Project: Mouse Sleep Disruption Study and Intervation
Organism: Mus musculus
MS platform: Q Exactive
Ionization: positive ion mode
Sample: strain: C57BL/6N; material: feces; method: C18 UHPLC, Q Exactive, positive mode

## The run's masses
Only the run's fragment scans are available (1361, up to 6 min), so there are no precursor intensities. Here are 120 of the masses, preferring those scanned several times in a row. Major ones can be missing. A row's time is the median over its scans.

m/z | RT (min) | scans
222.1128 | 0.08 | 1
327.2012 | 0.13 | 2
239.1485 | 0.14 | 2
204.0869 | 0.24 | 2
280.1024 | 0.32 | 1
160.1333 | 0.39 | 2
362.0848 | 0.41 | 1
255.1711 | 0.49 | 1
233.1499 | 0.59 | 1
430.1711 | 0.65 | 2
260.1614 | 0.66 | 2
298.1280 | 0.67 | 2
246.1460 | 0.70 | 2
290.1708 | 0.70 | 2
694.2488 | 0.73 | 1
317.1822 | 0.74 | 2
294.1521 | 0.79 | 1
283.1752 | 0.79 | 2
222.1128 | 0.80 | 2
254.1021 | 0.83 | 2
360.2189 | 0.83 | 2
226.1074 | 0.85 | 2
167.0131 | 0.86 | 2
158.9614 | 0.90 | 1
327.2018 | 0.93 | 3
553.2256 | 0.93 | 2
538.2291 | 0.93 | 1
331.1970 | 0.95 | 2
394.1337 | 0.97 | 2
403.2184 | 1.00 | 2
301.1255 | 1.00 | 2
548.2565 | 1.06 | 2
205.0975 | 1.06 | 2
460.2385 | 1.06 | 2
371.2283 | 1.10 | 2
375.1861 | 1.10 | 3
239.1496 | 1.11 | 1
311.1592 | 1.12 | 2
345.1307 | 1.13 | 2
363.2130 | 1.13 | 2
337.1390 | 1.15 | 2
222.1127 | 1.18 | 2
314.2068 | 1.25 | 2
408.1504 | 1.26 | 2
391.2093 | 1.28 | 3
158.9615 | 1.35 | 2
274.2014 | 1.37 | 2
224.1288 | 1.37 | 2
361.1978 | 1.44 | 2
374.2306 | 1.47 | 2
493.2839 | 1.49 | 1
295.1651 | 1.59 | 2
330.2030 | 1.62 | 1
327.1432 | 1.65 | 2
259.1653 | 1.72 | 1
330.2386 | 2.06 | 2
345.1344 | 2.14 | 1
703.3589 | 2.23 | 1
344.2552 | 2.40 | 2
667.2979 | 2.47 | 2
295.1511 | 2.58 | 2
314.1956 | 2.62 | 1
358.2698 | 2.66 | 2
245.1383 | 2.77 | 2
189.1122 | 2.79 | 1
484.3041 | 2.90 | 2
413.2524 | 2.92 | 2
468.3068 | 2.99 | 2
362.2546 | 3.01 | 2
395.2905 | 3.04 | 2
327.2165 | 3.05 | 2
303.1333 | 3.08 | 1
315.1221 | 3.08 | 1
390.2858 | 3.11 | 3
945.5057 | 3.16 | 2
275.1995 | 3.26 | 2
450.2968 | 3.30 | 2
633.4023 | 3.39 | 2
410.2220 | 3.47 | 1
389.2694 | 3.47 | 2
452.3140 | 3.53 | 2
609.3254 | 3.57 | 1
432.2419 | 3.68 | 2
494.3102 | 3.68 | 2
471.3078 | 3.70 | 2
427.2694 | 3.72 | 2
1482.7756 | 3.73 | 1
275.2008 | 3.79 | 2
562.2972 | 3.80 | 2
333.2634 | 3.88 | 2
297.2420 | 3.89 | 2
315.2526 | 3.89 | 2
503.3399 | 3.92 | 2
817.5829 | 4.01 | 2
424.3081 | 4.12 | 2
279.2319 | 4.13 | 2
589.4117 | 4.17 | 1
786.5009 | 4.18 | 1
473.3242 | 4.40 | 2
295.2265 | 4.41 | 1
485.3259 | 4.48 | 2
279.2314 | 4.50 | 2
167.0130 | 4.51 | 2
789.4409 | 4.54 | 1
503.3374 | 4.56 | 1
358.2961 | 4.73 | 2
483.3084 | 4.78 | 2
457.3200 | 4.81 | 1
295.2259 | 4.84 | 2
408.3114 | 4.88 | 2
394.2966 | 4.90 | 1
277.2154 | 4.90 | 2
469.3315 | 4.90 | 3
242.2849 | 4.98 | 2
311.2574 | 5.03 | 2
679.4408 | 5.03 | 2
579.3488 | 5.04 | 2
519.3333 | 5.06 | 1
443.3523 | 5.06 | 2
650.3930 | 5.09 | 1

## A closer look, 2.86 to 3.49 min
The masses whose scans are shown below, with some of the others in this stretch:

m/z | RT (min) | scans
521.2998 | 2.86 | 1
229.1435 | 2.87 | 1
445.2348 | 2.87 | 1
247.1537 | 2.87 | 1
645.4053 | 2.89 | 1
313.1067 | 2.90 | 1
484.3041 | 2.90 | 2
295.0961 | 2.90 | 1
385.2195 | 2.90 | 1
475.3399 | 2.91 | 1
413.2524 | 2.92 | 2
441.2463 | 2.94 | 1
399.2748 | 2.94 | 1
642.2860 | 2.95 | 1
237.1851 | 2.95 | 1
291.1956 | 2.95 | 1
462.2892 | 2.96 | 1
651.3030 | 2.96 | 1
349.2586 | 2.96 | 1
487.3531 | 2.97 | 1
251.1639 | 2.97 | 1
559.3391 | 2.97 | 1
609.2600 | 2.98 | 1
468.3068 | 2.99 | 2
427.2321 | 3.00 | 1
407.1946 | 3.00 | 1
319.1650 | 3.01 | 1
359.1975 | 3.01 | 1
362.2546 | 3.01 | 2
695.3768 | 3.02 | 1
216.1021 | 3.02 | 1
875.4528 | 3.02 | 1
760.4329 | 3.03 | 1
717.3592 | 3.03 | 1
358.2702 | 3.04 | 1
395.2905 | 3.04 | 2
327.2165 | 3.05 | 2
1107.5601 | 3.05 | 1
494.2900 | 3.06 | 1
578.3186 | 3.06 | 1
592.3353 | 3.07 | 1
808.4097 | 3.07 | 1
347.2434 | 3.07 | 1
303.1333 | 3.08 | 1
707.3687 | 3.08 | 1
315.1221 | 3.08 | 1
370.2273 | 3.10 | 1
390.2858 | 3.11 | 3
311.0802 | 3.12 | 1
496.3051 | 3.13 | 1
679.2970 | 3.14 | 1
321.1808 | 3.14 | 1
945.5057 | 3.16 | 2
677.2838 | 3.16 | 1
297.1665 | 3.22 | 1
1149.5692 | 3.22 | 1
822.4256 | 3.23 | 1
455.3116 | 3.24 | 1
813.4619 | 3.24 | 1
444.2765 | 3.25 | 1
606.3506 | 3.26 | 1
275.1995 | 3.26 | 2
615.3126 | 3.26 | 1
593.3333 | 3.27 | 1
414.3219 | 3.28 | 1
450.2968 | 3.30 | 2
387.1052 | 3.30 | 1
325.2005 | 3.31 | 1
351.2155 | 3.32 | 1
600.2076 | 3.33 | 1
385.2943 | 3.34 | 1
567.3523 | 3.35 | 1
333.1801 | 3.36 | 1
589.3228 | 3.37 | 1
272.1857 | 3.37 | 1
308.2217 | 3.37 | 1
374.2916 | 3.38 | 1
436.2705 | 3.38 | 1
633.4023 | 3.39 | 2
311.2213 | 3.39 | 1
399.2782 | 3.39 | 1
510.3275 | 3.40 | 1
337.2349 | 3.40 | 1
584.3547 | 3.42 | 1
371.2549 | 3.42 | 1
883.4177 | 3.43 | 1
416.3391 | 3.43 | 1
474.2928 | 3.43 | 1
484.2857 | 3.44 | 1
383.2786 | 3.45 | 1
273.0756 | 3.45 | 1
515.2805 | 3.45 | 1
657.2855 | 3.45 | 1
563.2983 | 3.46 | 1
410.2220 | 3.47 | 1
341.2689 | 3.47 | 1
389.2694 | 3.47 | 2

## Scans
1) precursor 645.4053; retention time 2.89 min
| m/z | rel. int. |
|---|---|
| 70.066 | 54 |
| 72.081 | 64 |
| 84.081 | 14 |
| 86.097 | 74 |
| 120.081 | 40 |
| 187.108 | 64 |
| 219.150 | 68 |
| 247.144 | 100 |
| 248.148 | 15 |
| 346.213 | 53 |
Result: Small ions: 120.081 C8H10N+, 86.097 C5H12N+, 84.081 C5H10N+, 72.081 C4H10N+, 70.066 C4H8N+. Commonly read as 120.081 (phenylalanine immonium), 86.097 (leucine or isoleucine immonium), 70.066 (proline immonium), though other structures fit.

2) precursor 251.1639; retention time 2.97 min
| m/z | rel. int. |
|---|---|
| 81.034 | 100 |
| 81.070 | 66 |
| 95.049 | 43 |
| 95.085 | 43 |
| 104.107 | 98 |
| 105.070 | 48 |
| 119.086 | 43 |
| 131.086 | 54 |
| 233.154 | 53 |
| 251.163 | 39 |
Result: Neutral losses: H2O to 233.154. Small ions: 131.086 C10H11+, 105.070 C8H9+, 104.107 C5H14NO+, 95.085 C7H11+, 81.070 C6H9+. Commonly read as 104.107 (choline), though other structures fit.

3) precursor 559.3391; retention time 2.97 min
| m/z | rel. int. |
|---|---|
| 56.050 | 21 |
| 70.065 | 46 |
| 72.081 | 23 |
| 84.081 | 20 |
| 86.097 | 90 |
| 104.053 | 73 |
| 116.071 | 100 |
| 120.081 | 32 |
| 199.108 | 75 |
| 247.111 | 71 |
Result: Small ions: 120.081 C8H10N+, 116.071 C5H10NO2+, 86.097 C5H12N+, 72.081 C4H10N+, 70.065 C4H8N+. Commonly read as 120.081 (phenylalanine immonium), 70.065 (proline immonium), though other structures fit.

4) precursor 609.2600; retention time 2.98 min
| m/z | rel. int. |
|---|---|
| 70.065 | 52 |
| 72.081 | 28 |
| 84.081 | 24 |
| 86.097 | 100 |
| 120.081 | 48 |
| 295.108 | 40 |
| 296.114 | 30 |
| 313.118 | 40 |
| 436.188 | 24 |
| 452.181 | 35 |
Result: Small ions: 120.081 C8H10N+, 86.097 C5H12N+, 84.081 C5H10N+, 72.081 C4H10N+, 70.065 C4H8N+. Commonly read as 120.081 (phenylalanine immonium), 86.097 (leucine or isoleucine immonium), 84.081 (lysine or pipecolate immonium), though other structures fit.

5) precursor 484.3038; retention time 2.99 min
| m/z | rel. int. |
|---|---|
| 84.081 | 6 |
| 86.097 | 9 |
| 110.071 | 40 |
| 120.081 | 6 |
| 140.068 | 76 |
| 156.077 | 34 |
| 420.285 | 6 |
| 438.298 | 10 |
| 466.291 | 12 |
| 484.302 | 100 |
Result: Neutral losses: CH2O2 to 438.298. Best ion formula, uncertain: C24H42N3O7+. A better scan would help confirm this. Confidence 0.69.

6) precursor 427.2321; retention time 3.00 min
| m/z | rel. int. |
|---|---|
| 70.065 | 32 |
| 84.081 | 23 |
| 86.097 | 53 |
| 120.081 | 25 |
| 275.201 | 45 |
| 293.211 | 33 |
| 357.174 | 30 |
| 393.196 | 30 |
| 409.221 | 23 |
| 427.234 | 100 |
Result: Neutral losses: H2O to 409.221. Small ions: 120.081 C8H10N+, 86.097 C5H12N+, 84.081 C5H10N+, 70.065 C4H8N+. Commonly read as 120.081 (phenylalanine immonium), 86.097 (leucine or isoleucine immonium), 84.081 (lysine or pipecolate immonium), though other structures fit.

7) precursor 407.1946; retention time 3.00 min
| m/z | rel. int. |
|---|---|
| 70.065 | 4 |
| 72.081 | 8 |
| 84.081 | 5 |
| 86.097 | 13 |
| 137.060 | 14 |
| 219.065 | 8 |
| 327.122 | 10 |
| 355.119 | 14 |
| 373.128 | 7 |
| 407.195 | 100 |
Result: C22H28N2NaO4+; most likely C22H28N2O4 as [M+Na]+. No structure assigned. Another ion of the same compound would help confirm this. Confidence 0.74.

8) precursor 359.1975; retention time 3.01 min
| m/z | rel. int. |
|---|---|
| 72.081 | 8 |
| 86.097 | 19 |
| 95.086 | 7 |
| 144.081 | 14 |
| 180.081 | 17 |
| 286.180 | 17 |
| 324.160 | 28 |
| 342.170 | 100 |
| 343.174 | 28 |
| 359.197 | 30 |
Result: Neutral losses: NH3 to 342.170, H2O + NH3 to 324.160. C20H27N2O4+; most likely C20H26N2O4 as [M+H]+. No structure assigned. Confidence 0.79.
Possible structures for C20H26N2O4 [M+H]+ (probability):
- 0.17 O=C(O)CCCCCCCC1NC(C(=O)O)Cc2c1[nH]c1ccccc21 (in silico)
- 0.83 none of these

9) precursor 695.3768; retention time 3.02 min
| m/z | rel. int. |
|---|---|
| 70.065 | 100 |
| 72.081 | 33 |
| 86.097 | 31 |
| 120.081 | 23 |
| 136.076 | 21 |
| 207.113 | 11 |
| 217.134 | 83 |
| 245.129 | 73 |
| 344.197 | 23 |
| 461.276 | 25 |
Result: C36H51N6O8+; most likely C36H50N6O8 as [M+H]+. No structure assigned. Confidence 0.97. Likely class: Polypeptides.
Possible structures for C36H50N6O8 [M+H]+ (probability):
- 0.23 CC(NC(=O)C(N)Cc1ccc(O)cc1)C(=O)N1CCCC1C(=O)NC(Cc1ccccc1)C(=O)NC(C(=O)NC(C(=O)O)C(C)C)C(C)C (in silico)
- 0.77 none of these

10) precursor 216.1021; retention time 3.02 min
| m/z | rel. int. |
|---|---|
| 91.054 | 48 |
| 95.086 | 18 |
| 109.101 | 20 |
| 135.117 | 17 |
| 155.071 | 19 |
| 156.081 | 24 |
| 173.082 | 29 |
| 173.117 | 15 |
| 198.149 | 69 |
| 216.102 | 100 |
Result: Neutral losses: C2H4O2 to 156.081. Composition C13H14NO2+; not identified further. A better scan would help confirm this.

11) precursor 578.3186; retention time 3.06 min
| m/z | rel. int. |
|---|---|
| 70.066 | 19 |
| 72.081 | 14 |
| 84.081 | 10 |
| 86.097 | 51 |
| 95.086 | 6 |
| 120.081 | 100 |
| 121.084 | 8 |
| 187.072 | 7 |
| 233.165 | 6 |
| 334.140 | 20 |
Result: C28H44N5O8+; most likely C28H43N5O8 as [M+H]+. No structure assigned. Confidence 0.94. Likely class: Polypeptides.

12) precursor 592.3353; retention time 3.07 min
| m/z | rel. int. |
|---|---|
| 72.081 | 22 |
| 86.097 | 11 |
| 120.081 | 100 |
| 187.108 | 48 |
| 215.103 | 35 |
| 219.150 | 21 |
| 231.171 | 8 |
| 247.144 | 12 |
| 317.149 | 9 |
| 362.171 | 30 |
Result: C29H46N5O8+; most likely C29H45N5O8 as [M+H]+. No structure assigned. Confidence 0.99.
Possible structures for C29H45N5O8 [M+H]+ (probability):
- 0.05 CCC(C)C(NC(=O)C(NC(=O)C(Cc1ccccc1)NC(=O)C(NC(=O)C(N)CC(=O)O)C(C)C)C(C)C)C(=O)O (in silico)
- 0.05 CC(C)CC(NC(=O)C(NC(=O)C(Cc1ccccc1)NC(=O)C(NC(=O)C(N)CC(=O)O)C(C)C)C(C)C)C(=O)O (in silico)
- 0.90 none of these

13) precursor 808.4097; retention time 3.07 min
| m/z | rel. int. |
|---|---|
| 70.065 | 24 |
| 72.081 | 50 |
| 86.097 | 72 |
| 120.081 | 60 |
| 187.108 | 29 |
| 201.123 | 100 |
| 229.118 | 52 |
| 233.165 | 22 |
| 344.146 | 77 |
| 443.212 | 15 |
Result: C37H58N7O13+; most likely C37H57N7O13 as [M+H]+. No structure assigned. Confidence 0.99. Likely class: Polypeptides.

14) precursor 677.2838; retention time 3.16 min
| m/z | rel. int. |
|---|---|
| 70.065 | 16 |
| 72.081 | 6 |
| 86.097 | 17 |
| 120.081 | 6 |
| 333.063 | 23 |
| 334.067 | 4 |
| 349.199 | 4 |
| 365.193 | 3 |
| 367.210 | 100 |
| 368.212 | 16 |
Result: Small ions: 120.081 C8H10N+, 86.097 C5H12N+, 72.081 C4H10N+, 70.065 C4H8N+. Commonly read as 86.097 (leucine or isoleucine immonium), 70.065 (proline immonium), though other structures fit.

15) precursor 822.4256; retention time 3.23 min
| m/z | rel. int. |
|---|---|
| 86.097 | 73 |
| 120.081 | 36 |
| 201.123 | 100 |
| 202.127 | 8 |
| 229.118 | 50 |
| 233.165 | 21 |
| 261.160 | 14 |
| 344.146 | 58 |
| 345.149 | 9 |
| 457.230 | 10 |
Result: C38H60N7O13+; most likely C38H59N7O13 as [M+H]+. No structure assigned. Confidence 0.95. Likely class: Polypeptides.

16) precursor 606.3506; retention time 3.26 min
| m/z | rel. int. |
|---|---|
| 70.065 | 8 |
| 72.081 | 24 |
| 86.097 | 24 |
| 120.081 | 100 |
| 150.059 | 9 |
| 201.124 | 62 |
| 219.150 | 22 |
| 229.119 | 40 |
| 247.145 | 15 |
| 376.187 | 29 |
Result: C30H48N5O8+; most likely C30H47N5O8 as [M+H]+. No structure assigned. Confidence 0.99. Likely class: Carboxylic acids and derivatives.

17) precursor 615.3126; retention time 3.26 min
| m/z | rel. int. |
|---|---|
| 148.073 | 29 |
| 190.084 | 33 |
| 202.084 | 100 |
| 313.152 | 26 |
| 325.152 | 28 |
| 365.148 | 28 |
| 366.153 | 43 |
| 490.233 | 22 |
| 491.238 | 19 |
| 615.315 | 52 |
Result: C33H44N4NaO6+; most likely C33H44N4O6 as [M+Na]+. No structure assigned. Confidence 0.91.
Possible structures for C33H44N4O6 [M+Na]+ (probability):
- 0.43 Urobilinogen, CCC1=C(C)C(Cc2[nH]c(Cc3[nH]c(CC4NC(=O)C(C)=C4CC)c(C)c3CCC(=O)O)c(CCC(=O)O)c2C)NC1=O
- 0.06 CCC1=C(C)C(Cc2[nH]c(Cc3[nH]c(CC4NC(=O)C(CC)=C4C)c(C)c3CCC(=O)O)c(CCC(=O)O)c2C)NC1=O
- 0.04 CCC=C(C)C(Cc1[nH]c(C=C2N=C(CC3NC(=O)C(C)=C3CC)C(C)=C2CCC(=O)O)c(CCC(=O)O)c1C)NC=O
- 0.47 none of these

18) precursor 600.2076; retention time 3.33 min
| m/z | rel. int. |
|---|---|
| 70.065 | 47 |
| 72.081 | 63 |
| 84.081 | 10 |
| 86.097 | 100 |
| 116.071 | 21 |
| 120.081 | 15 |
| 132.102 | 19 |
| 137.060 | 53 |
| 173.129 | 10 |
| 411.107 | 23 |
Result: Best ion formula, uncertain: C30H34NO12+. A better scan would help confirm this. Confidence 0.86.

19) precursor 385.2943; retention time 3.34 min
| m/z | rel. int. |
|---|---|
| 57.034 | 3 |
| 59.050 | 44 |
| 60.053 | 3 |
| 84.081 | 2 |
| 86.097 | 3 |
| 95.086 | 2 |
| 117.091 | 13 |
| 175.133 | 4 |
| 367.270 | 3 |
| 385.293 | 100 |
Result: Best ion formula, uncertain: C22H41O5+. A better scan would help confirm this. Confidence 0.63.

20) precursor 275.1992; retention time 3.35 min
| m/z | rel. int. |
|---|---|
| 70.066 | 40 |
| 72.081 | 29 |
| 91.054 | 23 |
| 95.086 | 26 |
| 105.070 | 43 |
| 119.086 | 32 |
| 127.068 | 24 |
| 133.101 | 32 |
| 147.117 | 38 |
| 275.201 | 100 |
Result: Small ions: 147.117 C11H15+, 133.101 C10H13+, 119.086 C9H11+, 105.070 C8H9+, 70.066 C4H8N+. Commonly read as 70.066 (proline immonium), though other structures fit.

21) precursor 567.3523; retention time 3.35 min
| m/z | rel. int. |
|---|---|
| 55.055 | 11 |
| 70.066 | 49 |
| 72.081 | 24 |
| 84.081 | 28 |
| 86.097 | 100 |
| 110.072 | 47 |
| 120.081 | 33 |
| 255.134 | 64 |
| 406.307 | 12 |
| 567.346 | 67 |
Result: Small ions: 120.081 C8H10N+, 86.097 C5H12N+, 84.081 C5H10N+, 72.081 C4H10N+, 70.066 C4H8N+. Commonly read as 120.081 (phenylalanine immonium), 86.097 (leucine or isoleucine immonium), 84.081 (lysine or pipecolate immonium), though other structures fit.

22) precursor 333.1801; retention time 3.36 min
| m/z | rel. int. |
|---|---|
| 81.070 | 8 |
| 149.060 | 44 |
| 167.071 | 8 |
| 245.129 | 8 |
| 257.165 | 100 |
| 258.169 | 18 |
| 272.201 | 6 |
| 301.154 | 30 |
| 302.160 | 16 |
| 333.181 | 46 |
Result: Neutral losses: CH4O to 301.154. Best ion formula, uncertain: C18H25N2O4+. Confidence 0.59.

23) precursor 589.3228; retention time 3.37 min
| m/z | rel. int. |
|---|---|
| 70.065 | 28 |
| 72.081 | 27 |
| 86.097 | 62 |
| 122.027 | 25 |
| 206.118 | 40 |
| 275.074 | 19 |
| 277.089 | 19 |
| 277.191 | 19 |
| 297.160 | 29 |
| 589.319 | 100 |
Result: Small ions: 86.097 C5H12N+, 72.081 C4H10N+, 70.065 C4H8N+. Commonly read as 86.097 (leucine or isoleucine immonium), 70.065 (proline immonium), though other structures fit.

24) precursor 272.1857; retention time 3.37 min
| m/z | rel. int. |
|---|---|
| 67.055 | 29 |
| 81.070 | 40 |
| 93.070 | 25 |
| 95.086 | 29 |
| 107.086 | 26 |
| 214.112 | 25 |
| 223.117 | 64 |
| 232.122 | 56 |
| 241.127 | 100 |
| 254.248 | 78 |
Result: Best ion formula, uncertain: C14H26NO4+.

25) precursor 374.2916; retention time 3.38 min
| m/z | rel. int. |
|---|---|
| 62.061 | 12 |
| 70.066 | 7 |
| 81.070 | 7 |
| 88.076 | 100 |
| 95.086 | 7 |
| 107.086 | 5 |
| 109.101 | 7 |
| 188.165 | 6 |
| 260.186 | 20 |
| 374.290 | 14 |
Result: C20H40NO5+; most likely C20H39NO5 as [M+H]+. No structure assigned. A better scan would help confirm this. Confidence 0.74.

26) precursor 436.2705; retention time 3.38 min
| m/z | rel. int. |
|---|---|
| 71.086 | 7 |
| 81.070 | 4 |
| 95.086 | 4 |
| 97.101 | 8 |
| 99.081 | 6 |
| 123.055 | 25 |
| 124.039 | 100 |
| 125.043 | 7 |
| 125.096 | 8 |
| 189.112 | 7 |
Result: Small ions: 97.101 C7H13+, 71.086 C5H11+.

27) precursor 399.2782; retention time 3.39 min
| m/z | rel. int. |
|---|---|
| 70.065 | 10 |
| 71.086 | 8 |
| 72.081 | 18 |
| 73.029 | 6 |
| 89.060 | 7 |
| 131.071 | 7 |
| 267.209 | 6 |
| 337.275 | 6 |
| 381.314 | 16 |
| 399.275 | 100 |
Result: Best ion formula, uncertain: C18H40NO8+. The selected precursor is its M+1 isotope peak. Confidence 0.60.

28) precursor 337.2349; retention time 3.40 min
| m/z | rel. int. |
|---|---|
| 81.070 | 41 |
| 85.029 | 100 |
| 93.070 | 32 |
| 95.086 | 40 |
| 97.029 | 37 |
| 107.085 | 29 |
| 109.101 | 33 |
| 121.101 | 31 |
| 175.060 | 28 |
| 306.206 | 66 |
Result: Small ions: 109.101 C8H13+, 95.086 C7H11+, 93.070 C7H9+, 85.029 C4H5O2+, 81.070 C6H9+.

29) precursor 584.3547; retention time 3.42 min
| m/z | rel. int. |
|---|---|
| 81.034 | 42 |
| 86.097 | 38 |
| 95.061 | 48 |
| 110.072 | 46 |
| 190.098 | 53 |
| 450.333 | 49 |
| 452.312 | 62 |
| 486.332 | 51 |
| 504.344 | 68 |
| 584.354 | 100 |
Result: Neutral losses: C5H8O4 to 452.312. Small ions: 95.061 C5H7N2+, 86.097 C5H12N+. Commonly read as 86.097 (leucine or isoleucine immonium), though other structures fit. Ranked ion formulas (unconfirmed): C29H50N3O9+ 0.31.

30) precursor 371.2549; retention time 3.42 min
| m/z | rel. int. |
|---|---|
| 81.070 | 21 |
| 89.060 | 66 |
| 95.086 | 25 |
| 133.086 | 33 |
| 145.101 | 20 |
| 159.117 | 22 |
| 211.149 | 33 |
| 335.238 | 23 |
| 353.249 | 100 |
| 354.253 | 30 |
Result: Small ions: 159.117 C12H15+, 145.101 C11H13+, 95.086 C7H11+, 89.060 C4H9O2+, 81.070 C6H9+. Commonly read as 89.060 (polyethylene glycol unit), though other structures fit.

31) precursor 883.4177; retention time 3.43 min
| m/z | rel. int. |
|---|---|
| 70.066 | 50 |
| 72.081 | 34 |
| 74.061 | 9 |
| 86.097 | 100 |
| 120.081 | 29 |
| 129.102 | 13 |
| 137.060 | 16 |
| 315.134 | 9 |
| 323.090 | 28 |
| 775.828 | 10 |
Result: Small ions: 120.081 C8H10N+, 86.097 C5H12N+, 74.061 C3H8NO+, 72.081 C4H10N+, 70.066 C4H8N+. Commonly read as 120.081 (phenylalanine immonium), 86.097 (leucine or isoleucine immonium), 70.066 (proline immonium), though other structures fit.

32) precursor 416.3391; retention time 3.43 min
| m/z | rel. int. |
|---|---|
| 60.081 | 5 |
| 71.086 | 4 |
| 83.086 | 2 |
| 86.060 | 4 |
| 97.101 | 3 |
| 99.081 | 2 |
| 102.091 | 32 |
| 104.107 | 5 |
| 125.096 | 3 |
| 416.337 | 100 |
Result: Best ion formula, uncertain: C23H46NO5+. Confidence 0.85.

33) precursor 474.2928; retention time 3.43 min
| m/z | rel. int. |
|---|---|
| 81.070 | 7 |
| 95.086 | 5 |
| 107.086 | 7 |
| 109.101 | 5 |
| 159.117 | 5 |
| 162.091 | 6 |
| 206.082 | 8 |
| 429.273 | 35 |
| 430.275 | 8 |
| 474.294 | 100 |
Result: Neutral losses: CH3NO to 429.273. C24H41N3NaO5+; most likely C24H41N3O5 as [M+Na]+. No structure assigned. Another ion of the same compound would help confirm this. Confidence 0.76.

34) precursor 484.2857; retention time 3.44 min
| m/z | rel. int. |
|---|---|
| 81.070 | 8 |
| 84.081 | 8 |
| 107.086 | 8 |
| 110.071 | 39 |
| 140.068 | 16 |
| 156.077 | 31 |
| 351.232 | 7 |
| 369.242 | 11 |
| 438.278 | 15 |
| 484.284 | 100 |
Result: Small ions: 107.086 C8H11+, 84.081 C5H10N+, 81.070 C6H9+. Commonly read as 84.081 (lysine or pipecolate immonium), though other structures fit.

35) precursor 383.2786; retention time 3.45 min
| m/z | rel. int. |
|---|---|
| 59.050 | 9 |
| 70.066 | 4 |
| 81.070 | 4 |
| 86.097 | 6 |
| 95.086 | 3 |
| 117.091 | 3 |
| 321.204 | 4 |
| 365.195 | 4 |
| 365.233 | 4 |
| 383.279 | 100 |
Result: Small ions: 95.086 C7H11+, 86.097 C5H12N+, 81.070 C6H9+, 70.066 C4H8N+, 59.050 C3H7O+. Commonly read as 86.097 (leucine or isoleucine immonium), 70.066 (proline immonium), though other structures fit.

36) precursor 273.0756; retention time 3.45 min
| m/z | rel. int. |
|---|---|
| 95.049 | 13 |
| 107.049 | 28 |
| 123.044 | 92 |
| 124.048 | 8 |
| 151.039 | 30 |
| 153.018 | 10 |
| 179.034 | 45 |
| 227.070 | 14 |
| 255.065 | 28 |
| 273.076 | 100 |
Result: Neutral losses: H2O to 255.065, CH2O2 to 227.070. [M+H]+ of C15H12O5; best candidate, uncertain: BIDD:ER0071, O=C1c2c(O)cc(O)cc2OCC1c1ccc(O)cc1. Confidence 0.53. Likely class: Isoflavonoids.
Possible structures for C15H12O5 [M+H]+ (probability):
- 0.53 BIDD:ER0071, O=C1c2c(O)cc(O)cc2OCC1c1ccc(O)cc1
- 0.18 6-Hydroxydihydrodaidzein, O=C1c2cc(O)c(O)cc2OCC1c1ccc(O)cc1
- 0.05 8-Hydroxydihydrodaidzein, O=C1c2ccc(O)c(O)c2OCC1c1ccc(O)cc1
- 0.04 7,8-dihydroxy-3-(4-hydroxyphenyl)-3,4-dihydrochromen-2-one, O=C1Oc2c(ccc(O)c2O)CC1c1ccc(O)cc1
- 0.20 none of these

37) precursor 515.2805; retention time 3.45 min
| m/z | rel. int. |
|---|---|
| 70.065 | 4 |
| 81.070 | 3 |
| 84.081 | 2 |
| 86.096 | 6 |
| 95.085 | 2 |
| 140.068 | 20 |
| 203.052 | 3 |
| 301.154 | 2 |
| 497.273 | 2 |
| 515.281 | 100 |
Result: Neutral losses: H2O to 497.273. Small ions: 95.085 C7H11+, 86.096 C5H12N+, 84.081 C5H10N+, 81.070 C6H9+, 70.065 C4H8N+. Commonly read as 86.096 (leucine or isoleucine immonium), 70.065 (proline immonium), though other structures fit.

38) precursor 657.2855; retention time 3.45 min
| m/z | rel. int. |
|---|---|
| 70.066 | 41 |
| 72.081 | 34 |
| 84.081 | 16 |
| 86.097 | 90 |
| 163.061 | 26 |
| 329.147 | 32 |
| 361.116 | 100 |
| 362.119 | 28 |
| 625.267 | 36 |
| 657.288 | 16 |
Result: C34H42N4NaO8+; most likely C34H42N4O8 as [M+Na]+. No structure assigned. Confidence 0.78.
Possible structures for C34H42N4O8 [M+Na]+ (probability):
- 0.16 CCC1=C(C)C(Cc2[nH]c(C3c4[nH]c(CC5NC(=O)C(C)=C5CCO)c(C)c4C(=O)C3C(=O)OC)c(CCC(=O)O)c2C)NC1=O (in silico)
- 0.84 none of these

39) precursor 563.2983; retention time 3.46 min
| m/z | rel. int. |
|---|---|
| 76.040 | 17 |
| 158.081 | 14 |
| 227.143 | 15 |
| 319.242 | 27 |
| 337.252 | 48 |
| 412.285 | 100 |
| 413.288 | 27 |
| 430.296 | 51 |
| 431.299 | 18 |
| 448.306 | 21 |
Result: [M+NH4]+ of C26H43NO9S; a weak lead is CC(CCC(=O)NCC(=O)O)C1CCC2C3C(O)CC4CC(OS(=O)(=O)O)CCC4(C)C3CC(O)C12C or something close to it. Confidence 0.52. Likely class: Steroids and steroid derivatives.
Possible structures for C26H43NO9S [M+NH4]+ (probability):
- 0.27 CC(CCC(=O)NCC(=O)O)C1CCC2C3C(O)CC4CC(OS(=O)(=O)O)CCC4(C)C3CC(O)C12C
- 0.08 CC(CCC(=O)NCC(=O)O)C1CCC2C3C(OS(=O)(=O)O)CC4CC(O)CCC4(C)C3CC(O)C12C
- 0.65 none of these

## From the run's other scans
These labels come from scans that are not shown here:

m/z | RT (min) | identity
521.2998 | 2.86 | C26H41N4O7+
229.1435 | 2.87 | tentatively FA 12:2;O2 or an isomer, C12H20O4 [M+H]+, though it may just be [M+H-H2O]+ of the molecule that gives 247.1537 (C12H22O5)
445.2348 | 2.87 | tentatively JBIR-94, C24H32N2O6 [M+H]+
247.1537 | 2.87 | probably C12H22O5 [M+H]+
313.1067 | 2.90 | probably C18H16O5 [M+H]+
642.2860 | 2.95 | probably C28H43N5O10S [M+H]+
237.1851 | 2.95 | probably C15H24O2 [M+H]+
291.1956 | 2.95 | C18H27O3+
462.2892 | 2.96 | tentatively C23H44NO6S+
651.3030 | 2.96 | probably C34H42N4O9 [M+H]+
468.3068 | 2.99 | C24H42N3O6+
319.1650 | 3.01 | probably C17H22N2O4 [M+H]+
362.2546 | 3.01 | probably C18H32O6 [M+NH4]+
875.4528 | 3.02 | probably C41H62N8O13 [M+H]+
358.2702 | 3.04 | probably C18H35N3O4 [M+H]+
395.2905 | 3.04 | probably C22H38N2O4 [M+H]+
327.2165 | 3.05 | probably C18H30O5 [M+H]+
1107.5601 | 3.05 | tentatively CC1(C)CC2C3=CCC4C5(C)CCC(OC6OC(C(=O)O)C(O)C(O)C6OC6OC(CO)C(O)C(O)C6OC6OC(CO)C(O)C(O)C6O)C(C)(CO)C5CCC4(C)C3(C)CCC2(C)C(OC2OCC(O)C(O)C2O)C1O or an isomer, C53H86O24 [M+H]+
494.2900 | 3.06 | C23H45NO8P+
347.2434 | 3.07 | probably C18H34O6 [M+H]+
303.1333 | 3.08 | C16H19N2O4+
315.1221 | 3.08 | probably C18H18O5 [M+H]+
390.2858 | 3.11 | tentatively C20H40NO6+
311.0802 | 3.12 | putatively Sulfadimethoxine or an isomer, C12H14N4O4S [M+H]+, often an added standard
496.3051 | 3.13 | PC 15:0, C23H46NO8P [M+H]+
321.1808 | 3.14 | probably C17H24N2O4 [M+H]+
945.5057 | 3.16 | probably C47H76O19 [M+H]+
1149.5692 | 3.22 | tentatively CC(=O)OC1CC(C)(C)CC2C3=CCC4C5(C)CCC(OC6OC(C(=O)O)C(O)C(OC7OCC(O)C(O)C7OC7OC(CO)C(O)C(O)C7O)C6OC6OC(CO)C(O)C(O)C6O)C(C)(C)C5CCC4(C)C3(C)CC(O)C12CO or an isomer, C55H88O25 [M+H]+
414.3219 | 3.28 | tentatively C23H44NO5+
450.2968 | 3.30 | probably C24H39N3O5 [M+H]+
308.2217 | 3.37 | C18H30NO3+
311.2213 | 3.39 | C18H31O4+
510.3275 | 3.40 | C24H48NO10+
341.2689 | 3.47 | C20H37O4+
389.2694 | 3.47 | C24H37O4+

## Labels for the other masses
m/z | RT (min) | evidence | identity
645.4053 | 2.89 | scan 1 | unknown
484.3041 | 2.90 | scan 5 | tentatively C24H42N3O7+
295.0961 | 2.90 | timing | probably [M+H-H2O]+ of the molecule that gives 313.1067 (C18H16O5)
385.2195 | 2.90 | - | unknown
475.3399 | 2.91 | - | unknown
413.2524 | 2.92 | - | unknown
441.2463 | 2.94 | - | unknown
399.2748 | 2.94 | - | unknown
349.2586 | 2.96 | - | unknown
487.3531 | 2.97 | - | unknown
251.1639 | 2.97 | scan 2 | unknown
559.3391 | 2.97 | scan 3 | unknown
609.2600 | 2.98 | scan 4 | unknown
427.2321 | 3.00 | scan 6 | unknown
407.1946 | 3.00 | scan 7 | probably C22H28N2O4 [M+Na]+
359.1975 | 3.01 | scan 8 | probably C20H26N2O4 [M+H]+
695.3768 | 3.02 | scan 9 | probably C36H50N6O8 [M+H]+
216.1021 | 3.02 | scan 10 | probably C13H14NO2+
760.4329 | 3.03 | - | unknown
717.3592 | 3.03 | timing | probably [M+Na]+ of the molecule that gives 695.3768 (C36H50N6O8)
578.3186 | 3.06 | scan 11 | probably C28H43N5O8 [M+H]+
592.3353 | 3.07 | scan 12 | probably C29H45N5O8 [M+H]+
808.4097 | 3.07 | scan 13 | probably C37H57N7O13 [M+H]+
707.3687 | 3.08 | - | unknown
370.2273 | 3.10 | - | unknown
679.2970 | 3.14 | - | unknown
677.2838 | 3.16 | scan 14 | unknown
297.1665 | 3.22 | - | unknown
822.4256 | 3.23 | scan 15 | probably C38H59N7O13 [M+H]+
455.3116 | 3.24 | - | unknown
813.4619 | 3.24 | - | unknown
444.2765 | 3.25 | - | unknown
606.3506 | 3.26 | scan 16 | probably C30H47N5O8 [M+H]+
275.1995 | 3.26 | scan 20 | unknown
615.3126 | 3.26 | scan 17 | probably C33H44N4O6 [M+Na]+
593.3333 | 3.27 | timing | probably [M+H]+ of the molecule that gives 615.3126 (C33H44N4O6)
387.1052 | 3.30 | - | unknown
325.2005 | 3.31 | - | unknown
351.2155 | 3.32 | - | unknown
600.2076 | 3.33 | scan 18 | tentatively C30H34NO12+
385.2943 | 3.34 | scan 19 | tentatively C22H41O5+
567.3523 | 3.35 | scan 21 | unknown
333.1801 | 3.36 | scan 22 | tentatively C18H25N2O4+
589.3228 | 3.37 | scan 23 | unknown
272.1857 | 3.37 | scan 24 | tentatively C14H26NO4+
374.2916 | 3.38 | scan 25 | probably C20H39NO5 [M+H]+
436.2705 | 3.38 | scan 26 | unknown
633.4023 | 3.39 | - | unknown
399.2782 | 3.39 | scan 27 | perhaps an isotope peak of C18H40NO8+
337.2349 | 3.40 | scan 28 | unknown
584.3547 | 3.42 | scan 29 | unknown
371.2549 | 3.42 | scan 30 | unknown
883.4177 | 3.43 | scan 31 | unknown
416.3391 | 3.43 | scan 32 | tentatively C23H46NO5+
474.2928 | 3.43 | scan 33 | probably C24H41N3O5 [M+Na]+
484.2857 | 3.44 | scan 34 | unknown
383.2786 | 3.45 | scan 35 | unknown
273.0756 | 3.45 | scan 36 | tentatively BIDD:ER0071, C15H12O5 [M+H]+
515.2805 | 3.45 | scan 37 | unknown
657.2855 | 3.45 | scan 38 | probably C34H42N4O8 [M+Na]+
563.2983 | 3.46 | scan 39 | tentatively CC(CCC(=O)NCC(=O)O)C1CCC2C3C(O)CC4CC(OS(=O)(=O)O)CCC4(C)C3CC(O)C12C or an isomer, C26H43NO9S [M+NH4]+
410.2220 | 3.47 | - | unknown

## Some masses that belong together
- At 2.90 min, 2 masses probably come from one molecule, C18H16O5: 313.1067 [M+H]+ and 295.0961 [M+H-H2O]+.
- At 3.02 min, 2 masses probably come from one molecule, C36H50N6O8: 695.3768 [M+H]+ and 717.3592 [M+Na]+.
- At 3.26 min, 2 masses probably come from one molecule, C33H44N4O6: 615.3126 [M+Na]+ and 593.3333 [M+H]+.